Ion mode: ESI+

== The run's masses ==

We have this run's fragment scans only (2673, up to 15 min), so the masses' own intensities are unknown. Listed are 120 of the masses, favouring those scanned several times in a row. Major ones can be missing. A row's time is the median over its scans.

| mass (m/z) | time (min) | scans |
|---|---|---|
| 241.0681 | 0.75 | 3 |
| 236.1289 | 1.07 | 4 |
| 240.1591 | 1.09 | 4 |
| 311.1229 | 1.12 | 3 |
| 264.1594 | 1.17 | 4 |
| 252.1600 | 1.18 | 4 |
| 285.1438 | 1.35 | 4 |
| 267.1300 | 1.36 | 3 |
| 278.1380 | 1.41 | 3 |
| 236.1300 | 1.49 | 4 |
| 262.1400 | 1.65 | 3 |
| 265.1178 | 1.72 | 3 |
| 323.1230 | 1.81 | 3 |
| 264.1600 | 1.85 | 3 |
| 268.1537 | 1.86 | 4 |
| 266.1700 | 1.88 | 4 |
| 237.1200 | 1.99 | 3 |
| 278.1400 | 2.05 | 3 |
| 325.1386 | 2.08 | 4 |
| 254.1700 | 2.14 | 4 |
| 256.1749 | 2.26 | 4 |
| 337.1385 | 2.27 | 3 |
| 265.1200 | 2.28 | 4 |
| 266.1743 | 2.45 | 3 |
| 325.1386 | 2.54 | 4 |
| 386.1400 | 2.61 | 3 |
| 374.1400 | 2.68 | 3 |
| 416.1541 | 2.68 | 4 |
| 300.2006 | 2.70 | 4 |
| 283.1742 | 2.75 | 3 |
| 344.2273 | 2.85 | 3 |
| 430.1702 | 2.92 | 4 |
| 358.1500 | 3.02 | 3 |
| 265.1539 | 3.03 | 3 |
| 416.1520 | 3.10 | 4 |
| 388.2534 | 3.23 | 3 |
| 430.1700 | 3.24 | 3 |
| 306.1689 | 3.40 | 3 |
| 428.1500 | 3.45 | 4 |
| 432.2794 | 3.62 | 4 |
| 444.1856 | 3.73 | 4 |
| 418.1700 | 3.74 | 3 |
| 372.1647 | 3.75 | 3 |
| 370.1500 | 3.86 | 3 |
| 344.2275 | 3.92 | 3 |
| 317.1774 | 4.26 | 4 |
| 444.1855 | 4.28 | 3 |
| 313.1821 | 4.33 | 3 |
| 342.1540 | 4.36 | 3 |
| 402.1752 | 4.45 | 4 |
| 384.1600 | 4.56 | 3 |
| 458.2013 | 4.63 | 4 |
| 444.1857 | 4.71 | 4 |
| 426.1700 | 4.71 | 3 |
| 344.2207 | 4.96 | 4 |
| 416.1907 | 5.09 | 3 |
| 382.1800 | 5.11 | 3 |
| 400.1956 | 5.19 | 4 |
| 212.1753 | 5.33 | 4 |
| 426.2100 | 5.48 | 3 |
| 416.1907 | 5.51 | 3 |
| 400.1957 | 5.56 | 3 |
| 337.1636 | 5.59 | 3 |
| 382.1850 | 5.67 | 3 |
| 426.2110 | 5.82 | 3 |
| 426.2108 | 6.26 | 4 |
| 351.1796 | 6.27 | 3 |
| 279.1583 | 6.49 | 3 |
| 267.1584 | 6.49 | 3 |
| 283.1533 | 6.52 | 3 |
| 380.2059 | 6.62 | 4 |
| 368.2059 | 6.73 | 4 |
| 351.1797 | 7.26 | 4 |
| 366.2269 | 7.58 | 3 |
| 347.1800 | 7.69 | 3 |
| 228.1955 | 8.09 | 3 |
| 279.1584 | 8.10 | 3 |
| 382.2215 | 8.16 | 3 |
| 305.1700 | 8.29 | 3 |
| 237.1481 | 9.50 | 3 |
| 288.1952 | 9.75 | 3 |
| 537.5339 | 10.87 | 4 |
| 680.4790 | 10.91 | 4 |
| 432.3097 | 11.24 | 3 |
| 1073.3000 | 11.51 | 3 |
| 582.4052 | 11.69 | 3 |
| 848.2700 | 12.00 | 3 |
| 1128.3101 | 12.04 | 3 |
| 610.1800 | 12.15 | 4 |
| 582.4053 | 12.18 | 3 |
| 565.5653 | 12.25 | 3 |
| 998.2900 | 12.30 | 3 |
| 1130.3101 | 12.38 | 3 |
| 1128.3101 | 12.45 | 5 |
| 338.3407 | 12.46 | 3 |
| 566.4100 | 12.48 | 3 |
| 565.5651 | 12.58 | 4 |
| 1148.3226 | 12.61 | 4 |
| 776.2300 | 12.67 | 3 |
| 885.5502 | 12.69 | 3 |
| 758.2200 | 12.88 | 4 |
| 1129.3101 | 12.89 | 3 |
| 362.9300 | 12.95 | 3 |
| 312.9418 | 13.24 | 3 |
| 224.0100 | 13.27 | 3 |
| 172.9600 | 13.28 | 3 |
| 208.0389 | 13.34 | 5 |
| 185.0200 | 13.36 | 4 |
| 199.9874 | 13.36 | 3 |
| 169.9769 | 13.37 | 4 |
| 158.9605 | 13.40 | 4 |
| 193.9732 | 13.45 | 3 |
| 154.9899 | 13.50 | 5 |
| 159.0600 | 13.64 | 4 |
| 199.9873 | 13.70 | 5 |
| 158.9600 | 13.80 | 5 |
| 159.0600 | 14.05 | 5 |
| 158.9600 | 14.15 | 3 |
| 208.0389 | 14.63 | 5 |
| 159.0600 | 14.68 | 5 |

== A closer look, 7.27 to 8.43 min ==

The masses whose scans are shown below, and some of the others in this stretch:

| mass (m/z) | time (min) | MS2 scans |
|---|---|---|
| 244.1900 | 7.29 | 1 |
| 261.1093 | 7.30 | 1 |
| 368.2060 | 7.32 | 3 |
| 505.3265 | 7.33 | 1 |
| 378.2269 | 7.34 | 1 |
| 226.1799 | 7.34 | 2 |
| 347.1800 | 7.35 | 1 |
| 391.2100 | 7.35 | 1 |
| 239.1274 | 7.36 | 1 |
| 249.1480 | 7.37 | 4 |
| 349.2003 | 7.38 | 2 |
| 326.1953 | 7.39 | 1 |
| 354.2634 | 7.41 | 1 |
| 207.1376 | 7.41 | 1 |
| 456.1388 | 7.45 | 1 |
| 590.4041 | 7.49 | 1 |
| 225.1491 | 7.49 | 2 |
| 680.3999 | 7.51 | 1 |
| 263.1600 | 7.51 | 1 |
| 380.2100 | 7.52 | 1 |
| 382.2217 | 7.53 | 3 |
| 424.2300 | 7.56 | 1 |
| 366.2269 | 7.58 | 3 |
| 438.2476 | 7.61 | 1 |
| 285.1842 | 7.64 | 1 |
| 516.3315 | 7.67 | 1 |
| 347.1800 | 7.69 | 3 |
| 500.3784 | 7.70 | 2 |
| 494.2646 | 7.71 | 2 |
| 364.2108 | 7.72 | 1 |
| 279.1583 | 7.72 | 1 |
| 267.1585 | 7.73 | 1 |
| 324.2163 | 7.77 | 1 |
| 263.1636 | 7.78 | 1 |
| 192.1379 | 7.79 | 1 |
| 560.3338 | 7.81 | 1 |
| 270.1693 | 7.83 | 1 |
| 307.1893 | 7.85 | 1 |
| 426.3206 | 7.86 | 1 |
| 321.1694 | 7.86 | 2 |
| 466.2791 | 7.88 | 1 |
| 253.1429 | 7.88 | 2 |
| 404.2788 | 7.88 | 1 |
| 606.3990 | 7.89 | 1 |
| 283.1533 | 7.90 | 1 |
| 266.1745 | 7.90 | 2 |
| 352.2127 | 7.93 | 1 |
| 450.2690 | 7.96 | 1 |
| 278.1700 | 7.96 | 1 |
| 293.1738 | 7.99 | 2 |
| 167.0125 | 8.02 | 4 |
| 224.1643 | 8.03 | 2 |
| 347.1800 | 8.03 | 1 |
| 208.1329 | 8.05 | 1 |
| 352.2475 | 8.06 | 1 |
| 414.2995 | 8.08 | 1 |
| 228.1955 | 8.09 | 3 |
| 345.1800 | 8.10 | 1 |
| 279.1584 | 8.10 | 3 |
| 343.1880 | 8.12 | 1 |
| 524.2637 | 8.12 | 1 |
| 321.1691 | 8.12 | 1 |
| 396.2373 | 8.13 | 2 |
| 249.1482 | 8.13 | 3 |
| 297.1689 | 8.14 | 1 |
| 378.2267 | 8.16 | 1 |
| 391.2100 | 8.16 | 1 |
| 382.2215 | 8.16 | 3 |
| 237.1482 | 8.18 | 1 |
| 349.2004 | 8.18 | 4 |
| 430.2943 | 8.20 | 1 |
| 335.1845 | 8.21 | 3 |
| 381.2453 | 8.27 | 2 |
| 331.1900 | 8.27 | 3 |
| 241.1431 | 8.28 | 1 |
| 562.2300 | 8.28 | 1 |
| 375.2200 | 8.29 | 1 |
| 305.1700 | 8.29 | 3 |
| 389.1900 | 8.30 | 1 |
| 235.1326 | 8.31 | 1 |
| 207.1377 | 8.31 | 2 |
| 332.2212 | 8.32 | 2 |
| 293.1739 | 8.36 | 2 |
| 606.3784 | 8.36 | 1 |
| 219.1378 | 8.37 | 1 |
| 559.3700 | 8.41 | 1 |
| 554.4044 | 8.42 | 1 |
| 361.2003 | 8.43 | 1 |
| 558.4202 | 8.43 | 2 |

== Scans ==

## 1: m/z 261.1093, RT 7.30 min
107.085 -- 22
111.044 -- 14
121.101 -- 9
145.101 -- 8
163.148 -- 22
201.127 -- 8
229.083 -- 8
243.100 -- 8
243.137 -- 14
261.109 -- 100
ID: C13H18NaO4+; most likely C13H18O4 as [M+Na]+. No structure assigned. (p = 0.78).
Peaks: 107.085: C8H11+; 111.044: C6H7O2+; 229.083: C12H14NaO3+ (loss of CH4O); 261.109: precursor

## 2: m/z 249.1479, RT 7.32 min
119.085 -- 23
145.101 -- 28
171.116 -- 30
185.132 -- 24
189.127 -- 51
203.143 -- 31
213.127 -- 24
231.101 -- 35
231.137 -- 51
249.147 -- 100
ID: C15H21O3+; most likely C15H20O3 as [M+H]+. No structure assigned. (p = 0.81).
Peaks: 119.085: C9H11+; 171.116: C13H15+ (loss of C2H6O3); 185.132: C14H17+ (loss of CH2O2 + H2O); 189.127: C13H17O+ (loss of C2H4O2); 203.143: C14H19O+ (loss of CH2O2); 213.127: C15H17O+ (loss of 2 H2O); 231.137: C15H19O2+ (loss of H2O); 249.147: precursor

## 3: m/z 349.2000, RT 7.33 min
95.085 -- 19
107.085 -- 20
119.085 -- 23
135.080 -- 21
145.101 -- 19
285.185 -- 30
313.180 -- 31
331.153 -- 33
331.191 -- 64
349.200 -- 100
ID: C20H29O5+; most likely C20H28O5 as [M+H]+. No structure assigned. (p = 0.89).
Peaks: 95.085: C7H11+; 107.085: C8H11+; 119.085: C9H11+; 135.080: C9H11O+; 285.185: C19H25O2+ (loss of CH2O2 + H2O); 313.180: C20H25O3+ (loss of 2 H2O); 331.191: C20H27O4+ (loss of H2O); 349.200: precursor

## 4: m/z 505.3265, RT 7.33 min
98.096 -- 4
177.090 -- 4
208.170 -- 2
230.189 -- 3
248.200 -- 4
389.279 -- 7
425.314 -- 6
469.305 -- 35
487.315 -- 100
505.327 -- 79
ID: The ion is C28H45N2O6+. (p = 0.97).
Peaks: 177.090: C11H13O2+; 389.279: C23H37N2O3+; 425.314: C27H41N2O2+ (loss of CH4O4); 469.305: C28H41N2O4+ (loss of 2 H2O); 487.315: C28H43N2O5+ (loss of H2O); 505.327: precursor

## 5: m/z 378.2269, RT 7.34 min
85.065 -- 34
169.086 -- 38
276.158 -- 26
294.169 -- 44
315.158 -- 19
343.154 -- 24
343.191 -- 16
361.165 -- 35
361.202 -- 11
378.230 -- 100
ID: Low-mass fragments fit 85.065 C5H9O+. No formula scored well. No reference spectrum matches.

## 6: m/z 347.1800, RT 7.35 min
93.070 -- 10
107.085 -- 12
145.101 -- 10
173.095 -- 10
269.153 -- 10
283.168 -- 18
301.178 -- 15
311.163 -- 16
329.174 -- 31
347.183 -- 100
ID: Low-mass fragments fit 107.085 C8H11+, 93.070 C7H9+. No formula scored well. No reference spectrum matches.

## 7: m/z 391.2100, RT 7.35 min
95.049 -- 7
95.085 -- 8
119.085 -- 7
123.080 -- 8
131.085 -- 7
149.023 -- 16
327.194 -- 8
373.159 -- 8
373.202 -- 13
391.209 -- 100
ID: C22H31O6+; most likely C22H30O6 as [M+H]+. No structure assigned. (p = 0.83).
Peaks: 95.049: C6H7O+; 95.085: C7H11+; 119.085: C9H11+; 123.080: C8H11O+; 131.085: C10H11+; 149.023: C8H5O3+; 327.194: C21H27O3+ (loss of CH2O2 + H2O); 391.209: precursor

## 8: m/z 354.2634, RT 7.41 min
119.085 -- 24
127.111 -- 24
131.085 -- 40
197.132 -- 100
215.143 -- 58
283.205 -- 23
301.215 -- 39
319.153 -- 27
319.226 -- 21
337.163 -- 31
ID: Tentative composition C20H36NO4+. Much of the strong signal is not assigned to this ion.

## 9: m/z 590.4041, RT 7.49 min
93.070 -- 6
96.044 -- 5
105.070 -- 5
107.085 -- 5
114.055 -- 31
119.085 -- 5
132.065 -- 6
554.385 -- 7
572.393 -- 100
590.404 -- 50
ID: The ion is C34H56NO7+. (p = 1.00).
Peaks: 93.070: C7H9+; 96.044: C5H6NO+; 105.070: C8H9+; 107.085: C8H11+; 114.055: C5H8NO2+; 119.085: C9H11+; 132.065: C5H10NO3+; 554.385: C34H52NO5+ (loss of 2 H2O); 572.393: C34H54NO6+ (loss of H2O); 590.404: precursor

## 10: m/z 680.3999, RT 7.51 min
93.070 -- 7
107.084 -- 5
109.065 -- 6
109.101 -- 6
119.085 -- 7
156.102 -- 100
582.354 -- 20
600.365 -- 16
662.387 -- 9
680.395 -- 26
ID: Formula candidates: C36H58NO11+, score 0.80. Assuming C36H58NO11+: peaks explained: 662.387 C36H56NO10+, 156.102 C8H14NO2+, 119.085 C9H11+, 109.101 C8H13+, 109.065 C7H9O+, 107.084 C8H11+, 93.070 C7H9+. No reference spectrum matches.

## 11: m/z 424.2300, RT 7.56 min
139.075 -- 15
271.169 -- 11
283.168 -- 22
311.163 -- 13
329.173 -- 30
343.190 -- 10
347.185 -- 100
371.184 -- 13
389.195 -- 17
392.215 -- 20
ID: C22H34NO7+; most likely C22H30O7 as [M+NH4]+. No structure assigned. (p = 0.97).
Peaks: 139.075: C8H11O2+; 271.169: C18H23O2+; 283.168: C19H23O2+; 311.163: C20H23O3+; 329.173: C20H25O4+; 343.190: C21H27O4+; 347.185: C20H27O5+ (loss of C2H7NO2); 371.184: C22H27O5+ (loss of 2 H2O + NH3); 389.195: C22H29O6+ (loss of H2O + NH3)

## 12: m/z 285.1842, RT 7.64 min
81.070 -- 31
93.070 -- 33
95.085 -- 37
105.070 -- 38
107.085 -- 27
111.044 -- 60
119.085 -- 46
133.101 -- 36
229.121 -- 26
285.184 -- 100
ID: The ion is C19H25O2+. (p = 0.98).
Peaks: 81.070: C6H9+; 93.070: C7H9+; 95.085: C7H11+; 105.070: C8H9+; 107.085: C8H11+; 111.044: C6H7O2+; 119.085: C9H11+; 229.121: C15H17O2+ (loss of C4H8); 285.184: precursor

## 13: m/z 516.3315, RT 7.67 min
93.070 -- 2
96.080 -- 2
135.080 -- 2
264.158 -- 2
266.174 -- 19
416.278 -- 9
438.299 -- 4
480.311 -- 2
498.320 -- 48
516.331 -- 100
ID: The ion is C30H46NO6+. (p = 1.00).
Peaks: 93.070: C7H9+; 96.080: C6H10N+; 135.080: C9H11O+; 264.158: C15H22NO3+; 266.174: C15H24NO3+; 416.278: C25H38NO4+; 438.299: C28H40NO3+ (loss of C2H6O3); 480.311: C30H42NO4+ (loss of 2 H2O); 498.320: C30H44NO5+ (loss of H2O); 516.331: precursor

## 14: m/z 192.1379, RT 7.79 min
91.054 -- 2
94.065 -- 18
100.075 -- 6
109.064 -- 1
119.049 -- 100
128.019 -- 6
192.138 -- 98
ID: DEET, CCN(CC)C(=O)c1cccc(C)c1; C12H17NO, [M+H]+. No standard was run. (p = 0.92).
Peaks: 94.065: C6H8N+ (loss of C6H10O); 100.075: C5H10NO+ (piece *C(=O)N(CC)CC); 119.049: C8H7O+ (piece *C(=O)c1cccc(C)c1); 192.138: precursor
Candidates for C12H17NO [M+H]+, with the chance of each: DEET, CCN(CC)C(=O)c1cccc(C)c1: 0.92; something else: 0.08

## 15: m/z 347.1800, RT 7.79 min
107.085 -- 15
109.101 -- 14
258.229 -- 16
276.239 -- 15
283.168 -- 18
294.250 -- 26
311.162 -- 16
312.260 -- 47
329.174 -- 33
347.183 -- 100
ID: Low-mass fragments fit 109.101 C8H13+, 107.085 C8H11+. No formula scored well. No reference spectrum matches.

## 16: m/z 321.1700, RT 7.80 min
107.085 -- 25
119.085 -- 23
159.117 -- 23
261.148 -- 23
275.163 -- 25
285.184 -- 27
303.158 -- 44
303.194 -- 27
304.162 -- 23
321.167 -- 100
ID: C18H25O5+; most likely C18H24O5 as [M+H]+. No structure assigned. (p = 0.90).
Peaks: 107.085: C8H11+; 119.085: C9H11+; 159.117: C12H15+; 261.148: C16H21O3+ (loss of C2H4O2); 275.163: C17H23O3+ (loss of CH2O2); 303.158: C18H23O4+ (loss of H2O); 321.167: precursor

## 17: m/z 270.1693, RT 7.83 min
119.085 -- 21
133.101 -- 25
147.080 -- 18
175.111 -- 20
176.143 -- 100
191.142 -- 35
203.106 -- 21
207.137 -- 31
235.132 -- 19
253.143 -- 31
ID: The ion is C14H24NO4+. (p = 1.00).
Peaks: 119.085: C9H11+; 147.080: C10H11O+; 175.111: C12H15O+; 176.143: C12H18N+ (loss of C2H6O4); 191.142: C13H19O+ (loss of CH5NO3); 203.106: C13H15O2+; 207.137: C13H19O2+ (loss of CH5NO2); 235.132: C14H19O3+ (loss of H2O + NH3); 253.143: C14H21O4+ (loss of NH3)

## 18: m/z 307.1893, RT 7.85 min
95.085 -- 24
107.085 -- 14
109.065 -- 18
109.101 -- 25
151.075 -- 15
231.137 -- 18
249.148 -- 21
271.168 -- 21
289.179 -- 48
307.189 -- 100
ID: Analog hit: parthenolide | C=C1C(=O)OC2C1CCC(C)=CCCC1(C)OC21 | [M+H]+ | delta +58.0419 | +C3H6O. 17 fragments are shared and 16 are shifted. That gives C18H26O4 ([M+H]+). Treat the relationship as a lead only.
Peaks: 95.085: C7H11+; 107.085: C8H11+; 109.065: C7H9O+; 109.101: C8H13+; 151.075: C9H11O2+; 231.137: C15H19O2+ (loss of C3H8O2); 249.148: C15H21O3+ (loss of C3H6O); 271.168: C18H23O2+ (loss of 2 H2O); 289.179: C18H25O3+ (loss of H2O); 307.189: precursor

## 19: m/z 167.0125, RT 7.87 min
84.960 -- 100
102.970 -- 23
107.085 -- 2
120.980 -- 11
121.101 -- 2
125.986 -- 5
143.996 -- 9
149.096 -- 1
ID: Likely inorganic or metal-containing ion. (p = 0.80)

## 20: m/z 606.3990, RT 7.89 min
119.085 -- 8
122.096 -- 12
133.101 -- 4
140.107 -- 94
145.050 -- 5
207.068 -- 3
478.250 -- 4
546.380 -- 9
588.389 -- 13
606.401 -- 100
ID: Tentative composition C34H56NO8+. (p = 0.82).
Peaks: 119.085: C9H11+; 122.096: C8H12N+; 140.107: C8H14NO+; 145.050: C6H9O4+; 546.380: C32H52NO6+ (loss of C2H4O2); 588.389: C34H54NO7+ (loss of H2O); 606.401: precursor

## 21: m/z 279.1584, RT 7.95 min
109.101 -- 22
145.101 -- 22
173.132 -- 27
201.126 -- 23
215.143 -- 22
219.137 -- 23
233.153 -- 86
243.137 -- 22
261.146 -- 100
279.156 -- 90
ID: Precursor loses 2 H2O to 243.137, CH2O2 to 233.153, C2H4O2 to 219.137, CH2O2 + H2O to 215.143. Low-mass fragments fit 173.132 C13H17+, 109.101 C8H13+. No formula scored well. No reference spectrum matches.

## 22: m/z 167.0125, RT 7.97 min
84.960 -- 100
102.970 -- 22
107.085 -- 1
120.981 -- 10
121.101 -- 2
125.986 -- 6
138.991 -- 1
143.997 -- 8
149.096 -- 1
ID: Likely inorganic or metal-containing ion. (p = 0.80)

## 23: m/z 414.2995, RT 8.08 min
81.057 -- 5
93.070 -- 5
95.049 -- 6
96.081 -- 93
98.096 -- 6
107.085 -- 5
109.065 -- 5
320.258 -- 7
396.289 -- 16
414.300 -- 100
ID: The ion is C26H40NO3+. (p = 0.99).
Peaks: 93.070: C7H9+; 95.049: C6H7O+; 96.081: C6H10N+; 98.096: C6H12N+; 107.085: C8H11+; 109.065: C7H9O+; 320.258: C20H34NO2+ (loss of C6H6O); 396.289: C26H38NO2+ (loss of H2O); 414.300: precursor

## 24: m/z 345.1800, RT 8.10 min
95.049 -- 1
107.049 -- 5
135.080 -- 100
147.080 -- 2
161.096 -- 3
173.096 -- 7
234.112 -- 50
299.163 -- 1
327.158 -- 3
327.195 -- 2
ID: The ion is C19H25N2O4+. (p = 0.97).
Peaks: 107.049: C7H7O+; 135.080: C9H11O+; 173.096: C12H13O+; 234.112: C13H16NO3+

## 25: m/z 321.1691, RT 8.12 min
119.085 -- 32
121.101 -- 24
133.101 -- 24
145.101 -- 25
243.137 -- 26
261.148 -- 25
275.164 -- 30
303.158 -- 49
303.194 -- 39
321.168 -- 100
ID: C18H25O5+; most likely C18H24O5 as [M+H]+. No structure assigned. (p = 0.88).
Peaks: 119.085: C9H11+; 243.137: C16H19O2+ (loss of C2H6O3); 261.148: C16H21O3+ (loss of C2H4O2); 275.164: C17H23O3+ (loss of CH2O2); 303.158: C18H23O4+ (loss of H2O); 321.168: precursor

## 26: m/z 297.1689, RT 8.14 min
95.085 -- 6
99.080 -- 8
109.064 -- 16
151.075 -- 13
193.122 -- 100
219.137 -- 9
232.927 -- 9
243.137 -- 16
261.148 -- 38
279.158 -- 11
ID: The ion is C16H25O5+. (p = 1.00).
Peaks: 95.085: C7H11+; 99.080: C6H11O+; 109.064: C7H9O+; 151.075: C9H11O2+; 193.122: C12H17O2+; 219.137: C14H19O2+ (loss of C2H6O3); 243.137: C16H19O2+ (loss of 3 H2O); 261.148: C16H21O3+ (loss of 2 H2O); 279.158: C16H23O4+ (loss of H2O)

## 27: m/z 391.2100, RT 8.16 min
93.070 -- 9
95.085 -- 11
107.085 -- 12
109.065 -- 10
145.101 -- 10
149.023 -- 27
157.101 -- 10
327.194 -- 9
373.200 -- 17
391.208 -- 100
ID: The ion is C22H31O6+. (p = 0.98).
Peaks: 93.070: C7H9+; 95.085: C7H11+; 107.085: C8H11+; 109.065: C7H9O+; 149.023: C8H5O3+; 157.101: C12H13+; 327.194: C21H27O3+ (loss of CH2O2 + H2O); 373.200: C22H29O5+ (loss of H2O); 391.208: precursor

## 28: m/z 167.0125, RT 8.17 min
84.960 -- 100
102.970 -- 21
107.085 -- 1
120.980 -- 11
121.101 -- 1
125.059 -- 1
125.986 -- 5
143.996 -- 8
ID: Likely inorganic or metal-containing ion. (p = 0.80)

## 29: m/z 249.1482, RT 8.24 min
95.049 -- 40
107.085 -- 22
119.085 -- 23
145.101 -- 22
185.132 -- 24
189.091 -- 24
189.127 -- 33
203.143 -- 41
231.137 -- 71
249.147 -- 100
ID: C15H21O3+; most likely C15H20O3 as [M+H]+. No structure assigned. (p = 0.81). Likely class: Prenol lipids.
Peaks: 95.049: C6H7O+; 107.085: C8H11+; 119.085: C9H11+; 185.132: C14H17+ (loss of CH2O2 + H2O); 189.091: C12H13O2+ (loss of C3H8O); 189.127: C13H17O+ (loss of C2H4O2); 203.143: C14H19O+ (loss of CH2O2); 231.137: C15H19O2+ (loss of H2O); 249.147: precursor

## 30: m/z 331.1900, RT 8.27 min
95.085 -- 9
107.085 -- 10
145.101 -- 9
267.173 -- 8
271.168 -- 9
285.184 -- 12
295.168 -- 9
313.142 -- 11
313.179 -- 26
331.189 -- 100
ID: The ion is C20H27O4+. (p = 1.00).
Peaks: 95.085: C7H11+; 107.085: C8H11+; 267.173: C19H23O+ (loss of CH2O2 + H2O); 271.168: C18H23O2+ (loss of C2H4O2); 285.184: C19H25O2+ (loss of CH2O2); 295.168: C20H23O2+ (loss of 2 H2O); 313.179: C20H25O3+ (loss of H2O); 331.189: precursor

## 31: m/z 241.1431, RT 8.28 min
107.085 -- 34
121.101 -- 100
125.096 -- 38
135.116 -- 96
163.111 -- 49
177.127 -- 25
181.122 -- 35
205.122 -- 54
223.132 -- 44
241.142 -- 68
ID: C13H21O4+; most likely C13H20O4 as [M+H]+. No structure assigned. (p = 0.96).
Peaks: 107.085: C8H11+; 125.096: C8H13O+; 135.116: C10H15+; 163.111: C11H15O+ (loss of C2H6O3); 177.127: C12H17O+ (loss of CH2O2 + H2O); 181.122: C11H17O2+ (loss of C2H4O2); 205.122: C13H17O2+ (loss of 2 H2O); 223.132: C13H19O3+ (loss of H2O); 241.142: precursor

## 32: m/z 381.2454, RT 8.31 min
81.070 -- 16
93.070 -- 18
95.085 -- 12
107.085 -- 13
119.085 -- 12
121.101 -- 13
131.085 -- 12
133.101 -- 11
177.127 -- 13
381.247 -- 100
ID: Formula candidates: C22H37O3S+, score 0.51. Assuming C22H37O3S+: peaks explained: 177.127 C12H17O+, 131.085 C10H11+, 119.085 C9H11+, 107.085 C8H11+, 95.085 C7H11+, 93.070 C7H9+, 81.070 C6H9+. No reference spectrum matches.

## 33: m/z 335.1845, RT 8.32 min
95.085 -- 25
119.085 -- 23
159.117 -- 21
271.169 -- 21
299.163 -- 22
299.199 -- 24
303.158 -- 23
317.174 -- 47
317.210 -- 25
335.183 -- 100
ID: The ion is C19H27O5+. (p = 1.00).
Peaks: 95.085: C7H11+; 119.085: C9H11+; 159.117: C12H15+; 271.169: C18H23O2+ (loss of CH2O2 + H2O); 299.163: C19H23O3+ (loss of 2 H2O); 303.158: C18H23O4+ (loss of CH4O); 317.174: C19H25O4+ (loss of H2O); 335.183: precursor

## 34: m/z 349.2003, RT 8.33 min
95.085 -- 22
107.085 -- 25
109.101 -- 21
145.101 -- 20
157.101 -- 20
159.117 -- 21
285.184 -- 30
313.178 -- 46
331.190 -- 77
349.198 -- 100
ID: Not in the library, but it fragments like 3,8,12,16-tetramethyl-7,18-dioxatricyclo[13.3.0.06,8]octadeca-2,11,15-trien-17-one (CC1=CCCC2(C)OC2CCC(C)=CC2OC(=O)C(C)=C2CC1) offset by +31.9898 = +O2. (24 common, 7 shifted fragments) So [M+H]+ of C20H28O5. Treat the relationship as a lead only.
Peaks: 95.085: C7H11+; 107.085: C8H11+; 109.101: C8H13+; 157.101: C12H13+; 159.117: C12H15+; 285.184: C19H25O2+ (loss of CH2O2 + H2O); 313.178: C20H25O3+ (loss of 2 H2O); 331.190: C20H27O4+ (loss of H2O); 349.198: precursor

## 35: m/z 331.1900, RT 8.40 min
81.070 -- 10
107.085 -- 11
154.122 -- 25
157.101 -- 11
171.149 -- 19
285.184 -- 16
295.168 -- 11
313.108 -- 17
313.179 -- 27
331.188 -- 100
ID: The ion is C20H27O4+. (p = 0.97).
Peaks: 81.070: C6H9+; 107.085: C8H11+; 157.101: C12H13+; 285.184: C19H25O2+ (loss of CH2O2); 295.168: C20H23O2+ (loss of 2 H2O); 313.179: C20H25O3+ (loss of H2O); 331.188: precursor

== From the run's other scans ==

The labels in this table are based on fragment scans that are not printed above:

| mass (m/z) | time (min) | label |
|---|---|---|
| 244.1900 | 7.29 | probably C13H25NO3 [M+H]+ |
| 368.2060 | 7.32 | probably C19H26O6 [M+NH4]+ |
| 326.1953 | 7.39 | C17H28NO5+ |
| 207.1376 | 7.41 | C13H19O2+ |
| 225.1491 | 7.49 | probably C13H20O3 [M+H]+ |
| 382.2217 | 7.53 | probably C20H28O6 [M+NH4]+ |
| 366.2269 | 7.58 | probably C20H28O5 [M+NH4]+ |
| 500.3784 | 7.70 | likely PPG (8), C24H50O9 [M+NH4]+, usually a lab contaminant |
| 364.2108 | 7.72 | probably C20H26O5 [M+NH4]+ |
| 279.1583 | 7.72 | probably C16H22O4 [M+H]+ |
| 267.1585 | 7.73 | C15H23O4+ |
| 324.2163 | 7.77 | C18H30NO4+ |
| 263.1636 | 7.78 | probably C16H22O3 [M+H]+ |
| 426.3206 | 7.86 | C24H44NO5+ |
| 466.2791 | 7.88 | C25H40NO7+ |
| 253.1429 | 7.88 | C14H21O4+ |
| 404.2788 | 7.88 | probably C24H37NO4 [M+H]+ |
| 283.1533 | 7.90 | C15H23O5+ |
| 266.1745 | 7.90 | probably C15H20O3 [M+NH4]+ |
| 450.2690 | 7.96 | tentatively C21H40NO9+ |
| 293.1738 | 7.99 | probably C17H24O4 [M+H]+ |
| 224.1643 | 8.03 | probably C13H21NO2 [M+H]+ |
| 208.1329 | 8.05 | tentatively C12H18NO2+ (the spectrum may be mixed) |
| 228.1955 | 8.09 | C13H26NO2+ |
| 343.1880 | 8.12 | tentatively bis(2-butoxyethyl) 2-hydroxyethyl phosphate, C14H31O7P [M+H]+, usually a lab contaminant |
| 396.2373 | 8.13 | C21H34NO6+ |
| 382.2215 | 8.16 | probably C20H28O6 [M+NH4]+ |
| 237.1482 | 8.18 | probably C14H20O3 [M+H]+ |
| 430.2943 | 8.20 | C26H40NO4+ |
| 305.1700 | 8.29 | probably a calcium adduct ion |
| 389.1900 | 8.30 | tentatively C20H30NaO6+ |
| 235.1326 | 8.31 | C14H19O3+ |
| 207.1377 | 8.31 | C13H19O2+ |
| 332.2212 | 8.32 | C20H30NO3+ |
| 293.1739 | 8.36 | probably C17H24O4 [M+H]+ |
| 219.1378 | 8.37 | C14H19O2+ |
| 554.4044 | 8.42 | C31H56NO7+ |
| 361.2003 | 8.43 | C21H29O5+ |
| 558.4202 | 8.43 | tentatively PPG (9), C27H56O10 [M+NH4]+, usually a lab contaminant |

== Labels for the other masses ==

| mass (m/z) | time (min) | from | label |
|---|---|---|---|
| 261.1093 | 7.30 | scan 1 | probably C13H18O4 [M+Na]+ |
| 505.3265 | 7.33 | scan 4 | C28H45N2O6+ |
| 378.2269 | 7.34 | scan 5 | unknown |
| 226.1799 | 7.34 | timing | probably [M+H-H2O]+ of the molecule that gives 244.1900 (C13H25NO3) |
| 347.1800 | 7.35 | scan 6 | unknown |
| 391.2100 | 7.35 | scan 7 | probably C22H30O6 [M+H]+ |
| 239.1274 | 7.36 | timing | probably [M+H]+ of the molecule that gives 261.1093 (C13H18O4) |
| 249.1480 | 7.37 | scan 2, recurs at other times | probably C15H20O3 [M+H]+ (perhaps background, or a peak's tail) |
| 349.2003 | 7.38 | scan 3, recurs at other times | probably C20H28O5 [M+H]+ (perhaps background, or a peak's tail) |
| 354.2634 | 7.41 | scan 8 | tentatively C20H36NO4+ (the spectrum may be mixed) |
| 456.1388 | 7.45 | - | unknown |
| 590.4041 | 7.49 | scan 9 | C34H56NO7+ |
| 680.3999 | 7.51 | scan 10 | unknown |
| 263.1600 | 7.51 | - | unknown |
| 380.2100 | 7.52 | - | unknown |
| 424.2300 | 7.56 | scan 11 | probably C22H30O7 [M+NH4]+ |
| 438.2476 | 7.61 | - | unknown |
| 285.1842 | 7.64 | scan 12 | C19H25O2+ |
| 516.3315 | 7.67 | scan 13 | C30H46NO6+ |
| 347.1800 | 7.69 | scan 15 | unknown |
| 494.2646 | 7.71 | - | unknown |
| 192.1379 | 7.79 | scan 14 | DEET, C12H17NO [M+H]+ |
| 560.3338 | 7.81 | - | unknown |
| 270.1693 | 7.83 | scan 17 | C14H24NO4+ |
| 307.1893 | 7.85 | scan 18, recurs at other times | probably C18H26O4 [M+H]+ (perhaps background, or a peak's tail) |
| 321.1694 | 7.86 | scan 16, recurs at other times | probably C18H24O5 [M+H]+ (perhaps background, or a peak's tail) |
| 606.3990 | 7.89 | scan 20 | tentatively C34H56NO8+ |
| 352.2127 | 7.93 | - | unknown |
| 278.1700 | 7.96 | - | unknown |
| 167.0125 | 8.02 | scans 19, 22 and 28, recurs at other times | probably an inorganic or metal-containing ion (perhaps background, or a peak's tail) |
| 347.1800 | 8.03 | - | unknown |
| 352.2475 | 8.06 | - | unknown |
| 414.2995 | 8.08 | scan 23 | C26H40NO3+ |
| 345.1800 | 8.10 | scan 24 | C19H25N2O4+ |
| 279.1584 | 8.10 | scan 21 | unknown |
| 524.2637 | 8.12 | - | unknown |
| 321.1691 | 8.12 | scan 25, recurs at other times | probably C18H24O5 [M+H]+ (perhaps background, or a peak's tail) |
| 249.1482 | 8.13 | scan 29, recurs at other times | probably C15H20O3 [M+H]+ (perhaps background, or a peak's tail) |
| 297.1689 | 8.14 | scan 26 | C16H25O5+ |
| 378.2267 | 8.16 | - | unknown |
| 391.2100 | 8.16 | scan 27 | C22H31O6+ |
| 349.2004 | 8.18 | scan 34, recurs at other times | probably C20H28O5 [M+H]+ (perhaps background, or a peak's tail) |
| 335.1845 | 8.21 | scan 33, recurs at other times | C19H27O5+ (perhaps background, or a peak's tail) |
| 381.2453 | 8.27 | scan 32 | unknown |
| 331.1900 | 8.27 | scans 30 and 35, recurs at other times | C20H27O4+ (perhaps background, or a peak's tail) |
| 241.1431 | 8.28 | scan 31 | probably C13H20O4 [M+H]+ |
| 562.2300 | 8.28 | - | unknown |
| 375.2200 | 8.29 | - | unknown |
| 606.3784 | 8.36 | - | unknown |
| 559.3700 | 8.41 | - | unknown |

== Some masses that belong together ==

- At 7.29 min, 2 masses probably come from one molecule, C13H25NO3: 244.1900 [M+H]+ and 226.1799 [M+H-H2O]+.
- At 7.30 min, 2 masses probably come from one molecule, C13H18O4: 261.1093 [M+Na]+ and 239.1274 [M+H]+.